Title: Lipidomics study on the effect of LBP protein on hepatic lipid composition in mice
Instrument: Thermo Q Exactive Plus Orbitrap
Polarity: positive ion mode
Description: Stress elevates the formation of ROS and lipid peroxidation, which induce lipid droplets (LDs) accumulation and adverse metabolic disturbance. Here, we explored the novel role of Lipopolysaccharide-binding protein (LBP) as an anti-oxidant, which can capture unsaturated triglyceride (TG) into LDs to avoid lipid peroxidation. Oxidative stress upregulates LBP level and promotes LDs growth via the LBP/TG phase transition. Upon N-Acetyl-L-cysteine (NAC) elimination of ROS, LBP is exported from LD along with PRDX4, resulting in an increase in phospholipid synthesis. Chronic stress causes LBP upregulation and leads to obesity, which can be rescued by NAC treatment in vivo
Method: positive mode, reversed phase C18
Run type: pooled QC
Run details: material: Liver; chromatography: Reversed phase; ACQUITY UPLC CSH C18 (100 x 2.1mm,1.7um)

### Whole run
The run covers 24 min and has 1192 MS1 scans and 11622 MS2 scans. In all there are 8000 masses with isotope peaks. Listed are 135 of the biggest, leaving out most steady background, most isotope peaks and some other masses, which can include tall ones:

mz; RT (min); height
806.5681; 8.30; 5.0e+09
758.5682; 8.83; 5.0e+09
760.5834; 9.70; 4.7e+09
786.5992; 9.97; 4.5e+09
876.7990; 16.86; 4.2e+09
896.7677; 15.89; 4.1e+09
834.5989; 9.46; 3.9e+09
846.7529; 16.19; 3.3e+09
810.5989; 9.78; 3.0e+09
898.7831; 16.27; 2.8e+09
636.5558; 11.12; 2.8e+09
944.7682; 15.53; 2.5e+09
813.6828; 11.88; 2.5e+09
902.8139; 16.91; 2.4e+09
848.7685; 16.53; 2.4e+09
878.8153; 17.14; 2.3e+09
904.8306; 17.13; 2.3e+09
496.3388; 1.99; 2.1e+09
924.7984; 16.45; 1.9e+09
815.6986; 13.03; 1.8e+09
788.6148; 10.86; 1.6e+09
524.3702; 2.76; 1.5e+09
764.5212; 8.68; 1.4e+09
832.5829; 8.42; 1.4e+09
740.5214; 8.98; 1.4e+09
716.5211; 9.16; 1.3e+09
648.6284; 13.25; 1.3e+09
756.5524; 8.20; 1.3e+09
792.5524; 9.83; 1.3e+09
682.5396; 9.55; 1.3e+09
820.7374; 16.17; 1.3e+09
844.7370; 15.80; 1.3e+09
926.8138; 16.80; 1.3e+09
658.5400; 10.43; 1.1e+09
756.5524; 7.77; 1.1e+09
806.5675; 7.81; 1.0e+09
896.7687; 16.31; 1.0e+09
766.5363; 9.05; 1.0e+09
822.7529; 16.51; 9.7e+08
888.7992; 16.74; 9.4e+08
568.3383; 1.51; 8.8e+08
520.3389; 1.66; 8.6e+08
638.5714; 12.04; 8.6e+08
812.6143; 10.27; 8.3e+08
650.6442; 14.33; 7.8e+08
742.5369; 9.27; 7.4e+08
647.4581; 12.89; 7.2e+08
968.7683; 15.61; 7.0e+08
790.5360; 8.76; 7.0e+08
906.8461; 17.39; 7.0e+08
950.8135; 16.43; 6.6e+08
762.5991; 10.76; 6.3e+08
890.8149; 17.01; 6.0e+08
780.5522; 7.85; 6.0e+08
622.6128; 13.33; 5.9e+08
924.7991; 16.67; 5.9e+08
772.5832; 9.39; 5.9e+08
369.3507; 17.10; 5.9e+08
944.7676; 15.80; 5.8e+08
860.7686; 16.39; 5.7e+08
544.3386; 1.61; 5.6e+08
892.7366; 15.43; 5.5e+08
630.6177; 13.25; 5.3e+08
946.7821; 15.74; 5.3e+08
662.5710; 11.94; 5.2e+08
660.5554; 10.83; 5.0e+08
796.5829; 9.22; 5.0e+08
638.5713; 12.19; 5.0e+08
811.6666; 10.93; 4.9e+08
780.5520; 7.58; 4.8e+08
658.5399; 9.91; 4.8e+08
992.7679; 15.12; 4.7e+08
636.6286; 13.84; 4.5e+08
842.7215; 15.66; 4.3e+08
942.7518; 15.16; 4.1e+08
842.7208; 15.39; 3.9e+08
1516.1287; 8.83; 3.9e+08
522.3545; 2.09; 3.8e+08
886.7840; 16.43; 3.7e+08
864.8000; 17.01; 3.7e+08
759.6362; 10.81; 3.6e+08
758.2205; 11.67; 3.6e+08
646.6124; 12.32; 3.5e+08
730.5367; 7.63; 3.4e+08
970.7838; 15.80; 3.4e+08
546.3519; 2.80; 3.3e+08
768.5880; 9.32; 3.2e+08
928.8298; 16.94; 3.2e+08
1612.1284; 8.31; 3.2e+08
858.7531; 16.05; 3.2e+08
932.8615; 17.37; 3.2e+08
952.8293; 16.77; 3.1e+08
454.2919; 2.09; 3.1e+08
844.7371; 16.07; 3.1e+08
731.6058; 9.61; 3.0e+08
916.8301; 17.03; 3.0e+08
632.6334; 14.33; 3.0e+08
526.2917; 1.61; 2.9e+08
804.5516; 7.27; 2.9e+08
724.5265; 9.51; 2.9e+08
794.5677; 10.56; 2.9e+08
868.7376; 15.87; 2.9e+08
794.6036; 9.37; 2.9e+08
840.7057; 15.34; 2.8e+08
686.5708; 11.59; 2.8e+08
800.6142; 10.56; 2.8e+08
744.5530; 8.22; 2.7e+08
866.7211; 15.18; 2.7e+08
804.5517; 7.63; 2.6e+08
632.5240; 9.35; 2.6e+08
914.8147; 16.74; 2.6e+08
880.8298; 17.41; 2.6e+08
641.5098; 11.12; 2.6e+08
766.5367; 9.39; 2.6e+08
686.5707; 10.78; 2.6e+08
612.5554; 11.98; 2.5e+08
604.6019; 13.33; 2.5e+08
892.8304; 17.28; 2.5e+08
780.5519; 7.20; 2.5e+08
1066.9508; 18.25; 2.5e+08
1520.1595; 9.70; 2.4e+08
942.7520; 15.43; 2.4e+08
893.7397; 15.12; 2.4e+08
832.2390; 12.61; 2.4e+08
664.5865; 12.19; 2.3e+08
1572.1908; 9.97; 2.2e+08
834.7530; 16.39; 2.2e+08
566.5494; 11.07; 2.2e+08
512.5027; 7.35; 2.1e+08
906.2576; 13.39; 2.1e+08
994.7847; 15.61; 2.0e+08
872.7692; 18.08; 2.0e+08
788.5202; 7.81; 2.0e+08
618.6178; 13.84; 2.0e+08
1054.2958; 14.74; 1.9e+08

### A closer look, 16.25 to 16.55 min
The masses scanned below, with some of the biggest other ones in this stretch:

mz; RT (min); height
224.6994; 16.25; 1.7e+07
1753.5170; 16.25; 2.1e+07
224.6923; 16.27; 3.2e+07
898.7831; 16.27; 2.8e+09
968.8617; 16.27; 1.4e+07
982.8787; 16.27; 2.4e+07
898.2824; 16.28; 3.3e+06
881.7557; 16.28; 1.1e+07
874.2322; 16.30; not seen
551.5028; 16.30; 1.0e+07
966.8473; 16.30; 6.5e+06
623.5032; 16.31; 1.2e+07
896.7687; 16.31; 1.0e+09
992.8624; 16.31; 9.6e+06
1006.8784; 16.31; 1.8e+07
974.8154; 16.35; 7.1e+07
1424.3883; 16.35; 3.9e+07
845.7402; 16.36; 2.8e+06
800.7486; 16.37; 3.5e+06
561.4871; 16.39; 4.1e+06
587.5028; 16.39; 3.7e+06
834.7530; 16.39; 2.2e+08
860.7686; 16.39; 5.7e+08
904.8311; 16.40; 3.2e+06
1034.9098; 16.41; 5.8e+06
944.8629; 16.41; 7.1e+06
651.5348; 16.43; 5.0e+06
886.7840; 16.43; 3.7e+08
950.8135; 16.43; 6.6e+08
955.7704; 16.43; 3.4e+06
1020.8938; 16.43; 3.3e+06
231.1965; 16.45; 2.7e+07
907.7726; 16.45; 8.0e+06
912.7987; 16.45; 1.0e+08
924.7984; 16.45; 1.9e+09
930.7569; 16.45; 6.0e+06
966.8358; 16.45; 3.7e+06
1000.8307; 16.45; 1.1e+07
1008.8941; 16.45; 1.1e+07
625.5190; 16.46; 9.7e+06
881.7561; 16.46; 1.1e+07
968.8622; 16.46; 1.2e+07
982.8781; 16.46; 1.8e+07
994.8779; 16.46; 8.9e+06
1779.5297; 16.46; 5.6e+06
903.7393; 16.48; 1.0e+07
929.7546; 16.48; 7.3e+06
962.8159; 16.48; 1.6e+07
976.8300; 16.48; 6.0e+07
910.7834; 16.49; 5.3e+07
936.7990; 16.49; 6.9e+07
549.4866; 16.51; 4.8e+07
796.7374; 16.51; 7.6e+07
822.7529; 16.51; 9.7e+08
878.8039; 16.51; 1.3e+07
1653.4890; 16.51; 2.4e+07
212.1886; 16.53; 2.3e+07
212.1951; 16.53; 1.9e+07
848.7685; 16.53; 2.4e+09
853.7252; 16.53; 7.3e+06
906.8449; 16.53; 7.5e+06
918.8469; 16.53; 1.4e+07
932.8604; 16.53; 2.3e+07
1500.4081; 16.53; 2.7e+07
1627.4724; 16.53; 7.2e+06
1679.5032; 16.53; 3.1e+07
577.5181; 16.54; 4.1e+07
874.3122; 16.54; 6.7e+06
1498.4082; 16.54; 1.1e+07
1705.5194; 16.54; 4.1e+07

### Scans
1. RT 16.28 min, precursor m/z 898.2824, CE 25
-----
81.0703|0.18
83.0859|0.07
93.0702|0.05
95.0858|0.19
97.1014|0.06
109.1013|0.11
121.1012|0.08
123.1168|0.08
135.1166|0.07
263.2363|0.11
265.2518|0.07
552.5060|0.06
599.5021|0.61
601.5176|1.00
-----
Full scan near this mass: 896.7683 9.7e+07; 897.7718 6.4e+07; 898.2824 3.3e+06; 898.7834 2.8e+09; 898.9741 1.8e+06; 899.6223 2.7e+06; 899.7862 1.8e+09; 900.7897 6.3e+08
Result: Low-mass fragments fit 135.1166 C10H15+, 123.1168 C9H15+, 121.1012 C9H13+, 109.1013 C8H13+, 97.1014 C7H13+, 95.0858 C7H11+, 93.0702 C7H9+, 83.0859 C6H11+, 81.0703 C6H9+. No formula scored well. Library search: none.

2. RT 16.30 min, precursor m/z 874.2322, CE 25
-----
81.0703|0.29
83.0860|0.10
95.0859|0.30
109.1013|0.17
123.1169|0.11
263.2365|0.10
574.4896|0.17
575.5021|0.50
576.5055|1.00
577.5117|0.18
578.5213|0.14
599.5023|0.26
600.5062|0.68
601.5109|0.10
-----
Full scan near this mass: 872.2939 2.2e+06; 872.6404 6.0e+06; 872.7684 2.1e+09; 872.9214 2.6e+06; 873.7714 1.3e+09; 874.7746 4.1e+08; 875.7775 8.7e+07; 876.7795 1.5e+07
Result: Low-mass fragments fit 123.1169 C9H15+, 109.1013 C8H13+, 95.0859 C7H11+, 83.0860 C6H11+, 81.0703 C6H9+. No formula scored well. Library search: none.

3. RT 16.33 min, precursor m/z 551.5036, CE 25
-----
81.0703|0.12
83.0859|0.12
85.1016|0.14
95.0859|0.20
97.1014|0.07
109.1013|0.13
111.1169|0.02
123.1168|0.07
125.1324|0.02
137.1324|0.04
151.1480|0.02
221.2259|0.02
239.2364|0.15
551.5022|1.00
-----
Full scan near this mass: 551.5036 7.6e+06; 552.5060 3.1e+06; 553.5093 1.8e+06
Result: Ion formula C35H67O4+; adduct and structure open.
Peak formulas, by exact mass: m/z 551.5022 C35H67O4+ precursor; m/z 239.2364 C16H31O+; m/z 221.2259 C16H29+; m/z 151.1480 C11H19+; m/z 137.1324 C10H17+; m/z 125.1324 C9H17+; m/z 123.1168 C9H15+; m/z 111.1169 C8H15+; m/z 109.1013 C8H13+; m/z 97.1014 C7H13+; m/z 95.0859 C7H11+; m/z 85.1016 C6H13+; m/z 83.0859 C6H11+; m/z 81.0703 C6H9+

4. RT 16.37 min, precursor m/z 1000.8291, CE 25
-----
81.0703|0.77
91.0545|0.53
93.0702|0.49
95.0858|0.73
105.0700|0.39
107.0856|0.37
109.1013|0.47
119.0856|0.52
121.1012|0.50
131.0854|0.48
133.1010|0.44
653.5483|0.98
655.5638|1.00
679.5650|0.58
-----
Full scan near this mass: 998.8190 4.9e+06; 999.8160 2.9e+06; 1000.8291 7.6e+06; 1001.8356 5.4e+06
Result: triacylglycerol; TG 62:10; C65H106O6; [M+NH4]+.
Peak formulas, by exact mass: m/z 679.5650 C45H75O4+; m/z 133.1010 C10H13+; m/z 131.0854 C10H11+; m/z 121.1012 C9H13+; m/z 119.0856 C9H11+; m/z 109.1013 C8H13+; m/z 107.0856 C8H11+; m/z 105.0700 C8H9+; m/z 95.0858 C7H11+; m/z 93.0702 C7H9+; m/z 91.0545 C7H7+; m/z 81.0703 C6H9+

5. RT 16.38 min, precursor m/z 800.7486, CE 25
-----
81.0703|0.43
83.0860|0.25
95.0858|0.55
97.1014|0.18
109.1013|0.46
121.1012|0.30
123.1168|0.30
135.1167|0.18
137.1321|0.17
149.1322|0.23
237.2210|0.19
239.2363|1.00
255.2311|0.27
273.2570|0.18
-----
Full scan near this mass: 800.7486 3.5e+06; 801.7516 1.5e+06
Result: Low-mass fragments fit 149.1322 C11H17+, 137.1321 C10H17+, 135.1167 C10H15+, 123.1168 C9H15+, 121.1012 C9H13+, 109.1013 C8H13+, 97.1014 C7H13+, 95.0858 C7H11+, 83.0860 C6H11+, 81.0703 C6H9+. No formula scored well. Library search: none.

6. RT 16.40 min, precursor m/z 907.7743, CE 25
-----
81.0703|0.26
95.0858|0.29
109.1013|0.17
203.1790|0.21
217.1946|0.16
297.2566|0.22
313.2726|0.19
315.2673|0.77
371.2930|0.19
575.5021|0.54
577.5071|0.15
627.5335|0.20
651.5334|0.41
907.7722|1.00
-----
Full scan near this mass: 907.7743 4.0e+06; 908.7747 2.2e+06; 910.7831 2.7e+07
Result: Ion formula C59H103O6+; adduct and structure open.
Peak formulas, by exact mass: m/z 907.7722 C59H103O6+ precursor; m/z 651.5334 C43H71O4+; m/z 627.5335 C41H71O4+; m/z 575.5021 C37H67O4+; m/z 217.1946 C16H25+; m/z 203.1790 C15H23+; m/z 109.1013 C8H13+; m/z 95.0858 C7H11+; m/z 81.0703 C6H9+

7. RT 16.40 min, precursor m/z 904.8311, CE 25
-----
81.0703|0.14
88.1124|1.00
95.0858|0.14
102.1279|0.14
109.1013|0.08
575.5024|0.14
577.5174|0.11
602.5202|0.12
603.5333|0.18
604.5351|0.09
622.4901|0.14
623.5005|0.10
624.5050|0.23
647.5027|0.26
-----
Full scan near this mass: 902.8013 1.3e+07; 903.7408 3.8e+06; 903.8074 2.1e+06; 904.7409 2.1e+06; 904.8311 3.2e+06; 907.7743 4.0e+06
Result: Ion formula C57H110NO6+; adduct and structure open.
Peak formulas, by exact mass: m/z 603.5333 C39H71O4+; m/z 575.5024 C37H67O4+; m/z 109.1013 C8H13+; m/z 95.0858 C7H11+; m/z 81.0703 C6H9+

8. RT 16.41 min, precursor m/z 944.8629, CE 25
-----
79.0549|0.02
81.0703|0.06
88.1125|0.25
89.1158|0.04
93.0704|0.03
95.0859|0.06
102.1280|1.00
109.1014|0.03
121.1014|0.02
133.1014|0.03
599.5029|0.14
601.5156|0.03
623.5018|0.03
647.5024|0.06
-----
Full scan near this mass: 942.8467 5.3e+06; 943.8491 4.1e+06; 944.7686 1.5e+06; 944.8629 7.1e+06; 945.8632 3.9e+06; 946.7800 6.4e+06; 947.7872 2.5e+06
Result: Best ion formula, uncertain: C60H114NO6+. This scan alone may not settle the call.
Peak formulas, by exact mass: m/z 95.0859 C7H11+; m/z 81.0703 C6H9+

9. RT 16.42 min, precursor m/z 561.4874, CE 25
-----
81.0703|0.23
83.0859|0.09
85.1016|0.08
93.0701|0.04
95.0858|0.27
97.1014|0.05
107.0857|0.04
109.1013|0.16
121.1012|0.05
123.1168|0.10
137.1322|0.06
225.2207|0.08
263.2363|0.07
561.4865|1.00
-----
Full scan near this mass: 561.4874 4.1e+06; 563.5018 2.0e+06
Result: Ion formula C36H65O4+; adduct and structure open.
Peak formulas, by exact mass: m/z 561.4865 C36H65O4+ precursor; m/z 263.2363 C18H31O+; m/z 225.2207 C15H29O+; m/z 137.1322 C10H17+; m/z 123.1168 C9H15+; m/z 121.1012 C9H13+; m/z 109.1013 C8H13+; m/z 107.0857 C8H11+; m/z 97.1014 C7H13+; m/z 95.0858 C7H11+; m/z 93.0701 C7H9+; m/z 85.1016 C6H13+; m/z 83.0859 C6H11+; m/z 81.0703 C6H9+

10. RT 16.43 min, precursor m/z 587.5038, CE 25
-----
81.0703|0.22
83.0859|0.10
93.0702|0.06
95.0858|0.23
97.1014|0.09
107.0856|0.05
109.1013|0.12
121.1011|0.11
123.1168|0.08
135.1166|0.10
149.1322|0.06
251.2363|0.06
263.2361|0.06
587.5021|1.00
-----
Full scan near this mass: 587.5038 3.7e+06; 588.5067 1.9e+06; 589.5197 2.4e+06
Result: Best ion formula, uncertain: C38H67O4+.
Peak formulas, by exact mass: m/z 587.5021 C38H67O4+ precursor; m/z 251.2363 C17H31O+; m/z 149.1322 C11H17+; m/z 135.1166 C10H15+; m/z 123.1168 C9H15+; m/z 121.1011 C9H13+; m/z 109.1013 C8H13+; m/z 107.0856 C8H11+; m/z 97.1014 C7H13+; m/z 95.0858 C7H11+; m/z 93.0702 C7H9+; m/z 83.0859 C6H11+; m/z 81.0703 C6H9+

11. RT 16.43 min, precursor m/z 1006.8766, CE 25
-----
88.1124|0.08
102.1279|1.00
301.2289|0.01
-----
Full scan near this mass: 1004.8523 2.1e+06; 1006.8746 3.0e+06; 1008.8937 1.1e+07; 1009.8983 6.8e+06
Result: Best ion formula, uncertain: C65H116NO6+.
Peak formulas, by exact mass: m/z 102.1279 C6H16N+; m/z 88.1124 C5H14N+

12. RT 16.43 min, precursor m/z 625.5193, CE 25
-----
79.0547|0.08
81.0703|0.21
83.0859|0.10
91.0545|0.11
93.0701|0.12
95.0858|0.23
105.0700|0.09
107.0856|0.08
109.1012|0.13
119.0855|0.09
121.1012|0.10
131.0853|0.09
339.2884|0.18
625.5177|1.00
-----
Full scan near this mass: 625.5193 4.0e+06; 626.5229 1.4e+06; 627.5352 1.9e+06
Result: Ion C41H69O4+, likely [M+H-H2O]+ of C41H70O5; structure open. Likely class: Glycerolipids.
Peak formulas, by exact mass: m/z 625.5177 C41H69O4+ precursor; m/z 131.0853 C10H11+; m/z 121.1012 C9H13+; m/z 119.0855 C9H11+; m/z 109.1012 C8H13+; m/z 107.0856 C8H11+; m/z 105.0700 C8H9+; m/z 95.0858 C7H11+; m/z 93.0701 C7H9+; m/z 91.0545 C7H7+; m/z 83.0859 C6H11+; m/z 81.0703 C6H9+; m/z 79.0547 C6H7+

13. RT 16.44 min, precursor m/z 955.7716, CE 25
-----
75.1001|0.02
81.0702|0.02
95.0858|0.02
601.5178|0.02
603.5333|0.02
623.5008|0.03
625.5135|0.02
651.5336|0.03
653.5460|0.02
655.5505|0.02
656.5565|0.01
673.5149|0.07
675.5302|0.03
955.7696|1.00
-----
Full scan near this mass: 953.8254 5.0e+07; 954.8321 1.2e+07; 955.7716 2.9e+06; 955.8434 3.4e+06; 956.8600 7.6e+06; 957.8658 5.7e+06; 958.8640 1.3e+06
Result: Ion C61H104NaO6+, likely [M+Na]+ of C61H104O6; structure open. The spectrum may be mixed.
Peak formulas, by exact mass: m/z 955.7696 C61H104NaO6+ precursor; m/z 673.5149 C43H70NaO4+; m/z 656.5565 C46H72O2+•; m/z 623.5008 C39H68NaO4+; m/z 95.0858 C7H11+; m/z 81.0702 C6H9+

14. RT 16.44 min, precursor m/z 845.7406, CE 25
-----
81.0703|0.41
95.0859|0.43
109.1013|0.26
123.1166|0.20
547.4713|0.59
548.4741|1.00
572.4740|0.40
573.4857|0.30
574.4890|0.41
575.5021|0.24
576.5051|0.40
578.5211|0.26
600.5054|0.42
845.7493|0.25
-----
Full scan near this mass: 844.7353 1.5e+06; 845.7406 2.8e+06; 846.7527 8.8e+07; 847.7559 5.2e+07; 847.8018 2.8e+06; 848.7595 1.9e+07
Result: Ion formula C53H98NO6+; adduct and structure open. The selected precursor is its M+1 isotope peak.

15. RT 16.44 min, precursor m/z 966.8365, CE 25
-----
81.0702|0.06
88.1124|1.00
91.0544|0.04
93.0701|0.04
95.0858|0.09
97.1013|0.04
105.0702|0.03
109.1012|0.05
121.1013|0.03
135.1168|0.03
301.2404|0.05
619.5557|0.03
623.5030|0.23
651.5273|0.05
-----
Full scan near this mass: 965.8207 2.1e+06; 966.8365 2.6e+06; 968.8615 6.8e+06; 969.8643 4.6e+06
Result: Low-mass fragments fit 95.0858 C7H11+, 88.1124 C5H14N+, 81.0702 C6H9+. No formula scored well. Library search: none.

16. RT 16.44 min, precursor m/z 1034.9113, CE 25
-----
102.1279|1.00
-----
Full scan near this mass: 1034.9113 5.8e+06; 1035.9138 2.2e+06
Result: Best ion formula, uncertain: C67H120NO6+. This scan alone may not settle the call.

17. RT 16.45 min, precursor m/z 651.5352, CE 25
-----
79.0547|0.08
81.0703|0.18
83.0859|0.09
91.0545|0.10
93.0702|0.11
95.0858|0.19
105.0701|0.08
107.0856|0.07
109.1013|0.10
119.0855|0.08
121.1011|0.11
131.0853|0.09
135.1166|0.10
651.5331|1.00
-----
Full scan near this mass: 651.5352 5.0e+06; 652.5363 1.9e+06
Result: Appears at about the same time as scan 6, whose fragments include this mass, so it may be a piece formed before the scan. From this scan alone: Best ion formula, uncertain: C43H71O4+.
Peak formulas, by exact mass: m/z 651.5331 C43H71O4+ precursor; m/z 135.1166 C10H15+; m/z 131.0853 C10H11+; m/z 121.1011 C9H13+; m/z 119.0855 C9H11+; m/z 109.1013 C8H13+; m/z 107.0856 C8H11+; m/z 105.0701 C8H9+; m/z 95.0858 C7H11+; m/z 93.0702 C7H9+; m/z 91.0545 C7H7+; m/z 83.0859 C6H11+; m/z 81.0703 C6H9+; m/z 79.0547 C6H7+

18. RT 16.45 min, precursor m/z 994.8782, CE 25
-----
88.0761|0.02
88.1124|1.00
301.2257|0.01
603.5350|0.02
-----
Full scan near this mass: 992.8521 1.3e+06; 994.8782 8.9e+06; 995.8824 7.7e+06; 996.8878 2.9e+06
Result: Best ion formula, uncertain: C64H116NO6+.

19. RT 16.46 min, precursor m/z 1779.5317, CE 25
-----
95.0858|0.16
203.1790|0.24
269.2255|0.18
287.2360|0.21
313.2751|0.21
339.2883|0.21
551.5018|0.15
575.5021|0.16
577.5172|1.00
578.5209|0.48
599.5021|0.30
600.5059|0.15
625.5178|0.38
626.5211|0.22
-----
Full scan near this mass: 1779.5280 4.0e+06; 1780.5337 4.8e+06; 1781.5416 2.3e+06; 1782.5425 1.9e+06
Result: Ion formula C114H204NO12+; adduct and structure open. Another ion of the same compound would help confirm this. Some main peaks are unassigned, so the spectrum may be mixed.

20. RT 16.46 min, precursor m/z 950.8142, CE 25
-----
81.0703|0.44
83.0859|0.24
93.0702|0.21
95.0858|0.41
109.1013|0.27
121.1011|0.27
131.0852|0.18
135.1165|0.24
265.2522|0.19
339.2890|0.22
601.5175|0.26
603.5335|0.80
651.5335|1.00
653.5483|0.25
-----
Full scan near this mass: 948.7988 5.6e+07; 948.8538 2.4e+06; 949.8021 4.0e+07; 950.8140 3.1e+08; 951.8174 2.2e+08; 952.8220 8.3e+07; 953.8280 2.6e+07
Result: Elutes with scan 13, and together they fit one molecule, C61H104O6, as [M+Na]+ there and [M+NH4]+ here. Level 3: TG 58:7 | C61H104O6 | [M+NH4]+.
Peak formulas, by exact mass: m/z 651.5335 C43H71O4+; m/z 603.5335 C39H71O4+; m/z 601.5175 C39H69O4+; m/z 339.2890 C21H39O3+; m/z 265.2522 C18H33O+; m/z 135.1165 C10H15+; m/z 131.0852 C10H11+; m/z 121.1011 C9H13+; m/z 109.1013 C8H13+; m/z 95.0858 C7H11+; m/z 93.0702 C7H9+; m/z 83.0859 C6H11+; m/z 81.0703 C6H9+

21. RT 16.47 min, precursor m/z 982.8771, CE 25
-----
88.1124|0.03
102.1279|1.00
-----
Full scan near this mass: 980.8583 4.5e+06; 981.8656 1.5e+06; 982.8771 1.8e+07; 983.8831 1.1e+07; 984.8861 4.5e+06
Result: Best ion formula, uncertain: C63H116NO6+.

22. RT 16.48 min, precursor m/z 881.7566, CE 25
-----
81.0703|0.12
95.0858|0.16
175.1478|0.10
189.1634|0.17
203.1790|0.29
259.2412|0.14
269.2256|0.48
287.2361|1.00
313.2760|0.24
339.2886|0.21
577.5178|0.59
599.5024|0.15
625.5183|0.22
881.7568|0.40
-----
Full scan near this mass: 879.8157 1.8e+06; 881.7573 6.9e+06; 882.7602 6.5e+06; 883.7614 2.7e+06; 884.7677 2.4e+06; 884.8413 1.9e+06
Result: Ion formula C57H101O6+; adduct and structure open.
Peak formulas, by exact mass: m/z 881.7568 C57H101O6+ precursor; m/z 625.5183 C41H69O4+; m/z 599.5024 C39H67O4+; m/z 577.5178 C37H69O4+; m/z 339.2886 C21H39O3+; m/z 203.1790 C15H23+; m/z 189.1634 C14H21+; m/z 175.1478 C13H19+; m/z 95.0858 C7H11+; m/z 81.0703 C6H9+

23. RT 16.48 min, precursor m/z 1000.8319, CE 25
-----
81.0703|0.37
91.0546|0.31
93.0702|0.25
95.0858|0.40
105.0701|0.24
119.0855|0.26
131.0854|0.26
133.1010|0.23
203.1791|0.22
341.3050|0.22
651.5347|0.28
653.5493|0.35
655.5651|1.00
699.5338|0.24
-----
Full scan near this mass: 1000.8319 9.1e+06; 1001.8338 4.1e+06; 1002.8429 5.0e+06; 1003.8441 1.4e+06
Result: [M+NH4]+ of TG 62:10, C65H106O6 (rule-based lipid annotation).
Peak formulas, by exact mass: m/z 699.5338 C47H71O4+; m/z 655.5651 C43H75O4+; m/z 653.5493 C43H73O4+; m/z 651.5347 C43H71O4+; m/z 341.3050 C21H41O3+; m/z 203.1791 C15H23+; m/z 133.1010 C10H13+; m/z 131.0854 C10H11+; m/z 119.0855 C9H11+; m/z 105.0701 C8H9+; m/z 95.0858 C7H11+; m/z 93.0702 C7H9+; m/z 91.0546 C7H7+; m/z 81.0703 C6H9+

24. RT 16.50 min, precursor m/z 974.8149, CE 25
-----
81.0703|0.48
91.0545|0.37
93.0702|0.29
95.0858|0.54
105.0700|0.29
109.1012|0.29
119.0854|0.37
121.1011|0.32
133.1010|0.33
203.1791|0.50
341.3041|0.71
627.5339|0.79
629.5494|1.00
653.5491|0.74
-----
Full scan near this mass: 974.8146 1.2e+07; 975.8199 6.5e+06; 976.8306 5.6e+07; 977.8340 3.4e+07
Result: Lipid: TG 60:9 (C63H104O6, [M+NH4]+).
Peak formulas, by exact mass: m/z 653.5491 C43H73O4+; m/z 629.5494 C41H73O4+; m/z 627.5339 C41H71O4+; m/z 341.3041 C21H41O3+; m/z 203.1791 C15H23+; m/z 133.1010 C10H13+; m/z 121.1011 C9H13+; m/z 119.0854 C9H11+; m/z 109.1012 C8H13+; m/z 105.0700 C8H9+; m/z 95.0858 C7H11+; m/z 93.0702 C7H9+; m/z 91.0545 C7H7+; m/z 81.0703 C6H9+

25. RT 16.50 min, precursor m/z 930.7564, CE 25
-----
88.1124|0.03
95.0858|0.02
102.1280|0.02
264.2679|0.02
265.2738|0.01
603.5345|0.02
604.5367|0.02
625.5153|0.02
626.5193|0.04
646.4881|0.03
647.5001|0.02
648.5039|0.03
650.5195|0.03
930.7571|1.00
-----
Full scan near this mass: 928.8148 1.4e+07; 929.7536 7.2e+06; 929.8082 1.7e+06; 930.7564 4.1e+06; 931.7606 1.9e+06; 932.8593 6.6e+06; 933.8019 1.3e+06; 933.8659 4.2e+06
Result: Best ion formula, uncertain: C59H102NaO6+. The selected precursor is its M+1 isotope peak.

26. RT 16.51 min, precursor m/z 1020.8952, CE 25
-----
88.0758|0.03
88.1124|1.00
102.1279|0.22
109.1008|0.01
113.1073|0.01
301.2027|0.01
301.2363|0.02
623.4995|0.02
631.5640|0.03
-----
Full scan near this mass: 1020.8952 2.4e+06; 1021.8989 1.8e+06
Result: Low-mass fragments fit 102.1279 C6H16N+, 88.1124 C5H14N+. No formula scored well. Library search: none.

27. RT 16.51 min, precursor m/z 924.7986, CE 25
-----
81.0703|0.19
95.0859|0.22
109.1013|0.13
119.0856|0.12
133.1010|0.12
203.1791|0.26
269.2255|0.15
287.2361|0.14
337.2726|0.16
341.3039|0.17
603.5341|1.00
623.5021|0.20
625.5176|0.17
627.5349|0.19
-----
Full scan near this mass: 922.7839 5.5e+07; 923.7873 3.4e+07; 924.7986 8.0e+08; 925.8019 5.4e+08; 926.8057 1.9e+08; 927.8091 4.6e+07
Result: Elutes with scan 6, and together they fit one molecule, C59H102O6, as [M+H]+ there and [M+NH4]+ here. Level 3: TG 56:6 | C59H102O6 | [M+NH4]+. Only the total of carbons and double bonds is known.
Peak formulas, by exact mass: m/z 627.5349 C41H71O4+; m/z 625.5176 C41H69O4+; m/z 623.5021 C41H67O4+; m/z 603.5341 C39H71O4+; m/z 203.1791 C15H23+; m/z 133.1010 C10H13+; m/z 119.0856 C9H11+; m/z 109.1013 C8H13+; m/z 95.0859 C7H11+; m/z 81.0703 C6H9+

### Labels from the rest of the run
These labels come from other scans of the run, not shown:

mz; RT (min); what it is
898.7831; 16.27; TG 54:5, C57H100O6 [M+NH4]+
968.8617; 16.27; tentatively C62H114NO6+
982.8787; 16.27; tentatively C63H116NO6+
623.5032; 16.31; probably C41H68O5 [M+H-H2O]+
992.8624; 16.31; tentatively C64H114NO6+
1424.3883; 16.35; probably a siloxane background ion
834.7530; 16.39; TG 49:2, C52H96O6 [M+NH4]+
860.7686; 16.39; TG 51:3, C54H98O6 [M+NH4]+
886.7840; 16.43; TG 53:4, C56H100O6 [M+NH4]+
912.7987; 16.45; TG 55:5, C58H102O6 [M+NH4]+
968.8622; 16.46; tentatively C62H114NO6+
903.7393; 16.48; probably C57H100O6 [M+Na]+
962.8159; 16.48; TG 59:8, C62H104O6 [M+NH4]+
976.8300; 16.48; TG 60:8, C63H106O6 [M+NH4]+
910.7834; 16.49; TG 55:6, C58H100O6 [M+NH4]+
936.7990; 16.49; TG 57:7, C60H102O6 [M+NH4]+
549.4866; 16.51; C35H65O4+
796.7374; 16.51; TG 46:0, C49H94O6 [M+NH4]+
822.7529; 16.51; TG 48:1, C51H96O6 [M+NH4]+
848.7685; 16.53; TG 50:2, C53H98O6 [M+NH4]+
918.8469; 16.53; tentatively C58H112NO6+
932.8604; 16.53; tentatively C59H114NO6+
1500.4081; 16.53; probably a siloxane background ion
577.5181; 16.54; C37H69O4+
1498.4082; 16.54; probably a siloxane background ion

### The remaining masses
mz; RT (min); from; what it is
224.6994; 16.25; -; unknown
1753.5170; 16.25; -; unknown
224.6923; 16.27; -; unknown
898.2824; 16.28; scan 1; unknown
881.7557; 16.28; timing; probably [M+H]+ of the molecule that gives 898.7831 (TG 54:5)
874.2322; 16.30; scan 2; unknown
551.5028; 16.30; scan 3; C35H67O4+
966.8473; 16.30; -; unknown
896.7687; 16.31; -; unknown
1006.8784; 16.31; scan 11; tentatively C65H116NO6+
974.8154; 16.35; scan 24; TG 60:9, C63H104O6 [M+NH4]+
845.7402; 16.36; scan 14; perhaps an isotope peak of C53H98NO6+
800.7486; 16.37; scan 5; unknown
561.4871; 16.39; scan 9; C36H65O4+
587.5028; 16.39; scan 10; tentatively C38H67O4+
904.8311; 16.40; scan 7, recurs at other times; C57H110NO6+ (perhaps background, or a peak's tail)
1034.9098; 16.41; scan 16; tentatively C67H120NO6+
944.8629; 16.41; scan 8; tentatively C60H114NO6+
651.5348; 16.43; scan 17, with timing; C43H71O4+, probably an in-source fragment of the molecule that gives 950.8135 (TG 58:7)
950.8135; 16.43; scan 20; TG 58:7, C61H104O6 [M+NH4]+
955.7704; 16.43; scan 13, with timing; probably [M+Na]+ of the molecule that gives 950.8135 (TG 58:7)
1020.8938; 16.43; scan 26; unknown
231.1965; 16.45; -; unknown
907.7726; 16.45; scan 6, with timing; probably [M+H]+ of the molecule that gives 924.7984 (TG 56:6)
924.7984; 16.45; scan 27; TG 56:6, C59H102O6 [M+NH4]+
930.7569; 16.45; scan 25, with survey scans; probably an isotope peak of 929.7546
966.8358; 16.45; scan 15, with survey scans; probably an isotope peak of 965.8253
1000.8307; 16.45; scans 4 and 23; TG 62:10, C65H106O6 [M+NH4]+
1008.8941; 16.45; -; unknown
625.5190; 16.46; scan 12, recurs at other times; probably C41H70O5 [M+H-H2O]+ (perhaps background, or a peak's tail)
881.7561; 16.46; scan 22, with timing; probably [M+H]+ of the molecule that gives 903.7393 (C57H100O6)
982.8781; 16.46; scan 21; tentatively C63H116NO6+
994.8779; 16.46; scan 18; tentatively C64H116NO6+
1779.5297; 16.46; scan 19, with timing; probably [2M+NH4]+ of the molecule that gives 903.7393 (C57H100O6)
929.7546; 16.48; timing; probably [M+Na]+ of the molecule that gives 924.7984 (TG 56:6)
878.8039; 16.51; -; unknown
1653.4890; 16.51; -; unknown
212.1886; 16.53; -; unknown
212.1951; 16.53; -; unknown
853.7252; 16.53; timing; probably [M+Na]+ of the molecule that gives 848.7685 (TG 50:2)
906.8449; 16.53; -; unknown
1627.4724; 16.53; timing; probably [2M+NH4]+ of the molecule that gives 822.7529 (TG 48:1)
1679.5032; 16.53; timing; probably [2M+NH4]+ of the molecule that gives 848.7685 (TG 50:2)
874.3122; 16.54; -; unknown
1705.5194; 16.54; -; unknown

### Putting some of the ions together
- At 16.27 min, 2 masses probably come from one molecule, TG 54:5 (C57H100O6): 898.7831 [M+NH4]+ and 881.7557 [M+H]+.
- At 16.43 min, 3 masses probably come from one molecule, TG 58:7 (C61H104O6): 950.8135 [M+NH4]+, 955.7704 [M+Na]+ and 651.5348 fragment.
- At 16.45 min, 3 masses probably come from one molecule, TG 56:6 (C59H102O6): 924.7984 [M+NH4]+, 907.7726 [M+H]+ and 929.7546 [M+Na]+.
- At 16.48 min, 3 masses probably come from one molecule, C57H100O6: 903.7393 [M+Na]+, 881.7561 [M+H]+ and 1779.5297 [2M+NH4]+.
- At 16.51 min, 2 masses probably come from one molecule, TG 48:1 (C51H96O6): 822.7529 [M+NH4]+ and 1627.4724 [2M+NH4]+.
- At 16.53 min, 3 masses probably come from one molecule, TG 50:2 (C53H98O6): 848.7685 [M+NH4]+, 853.7252 [M+Na]+ and 1679.5032 [2M+NH4]+.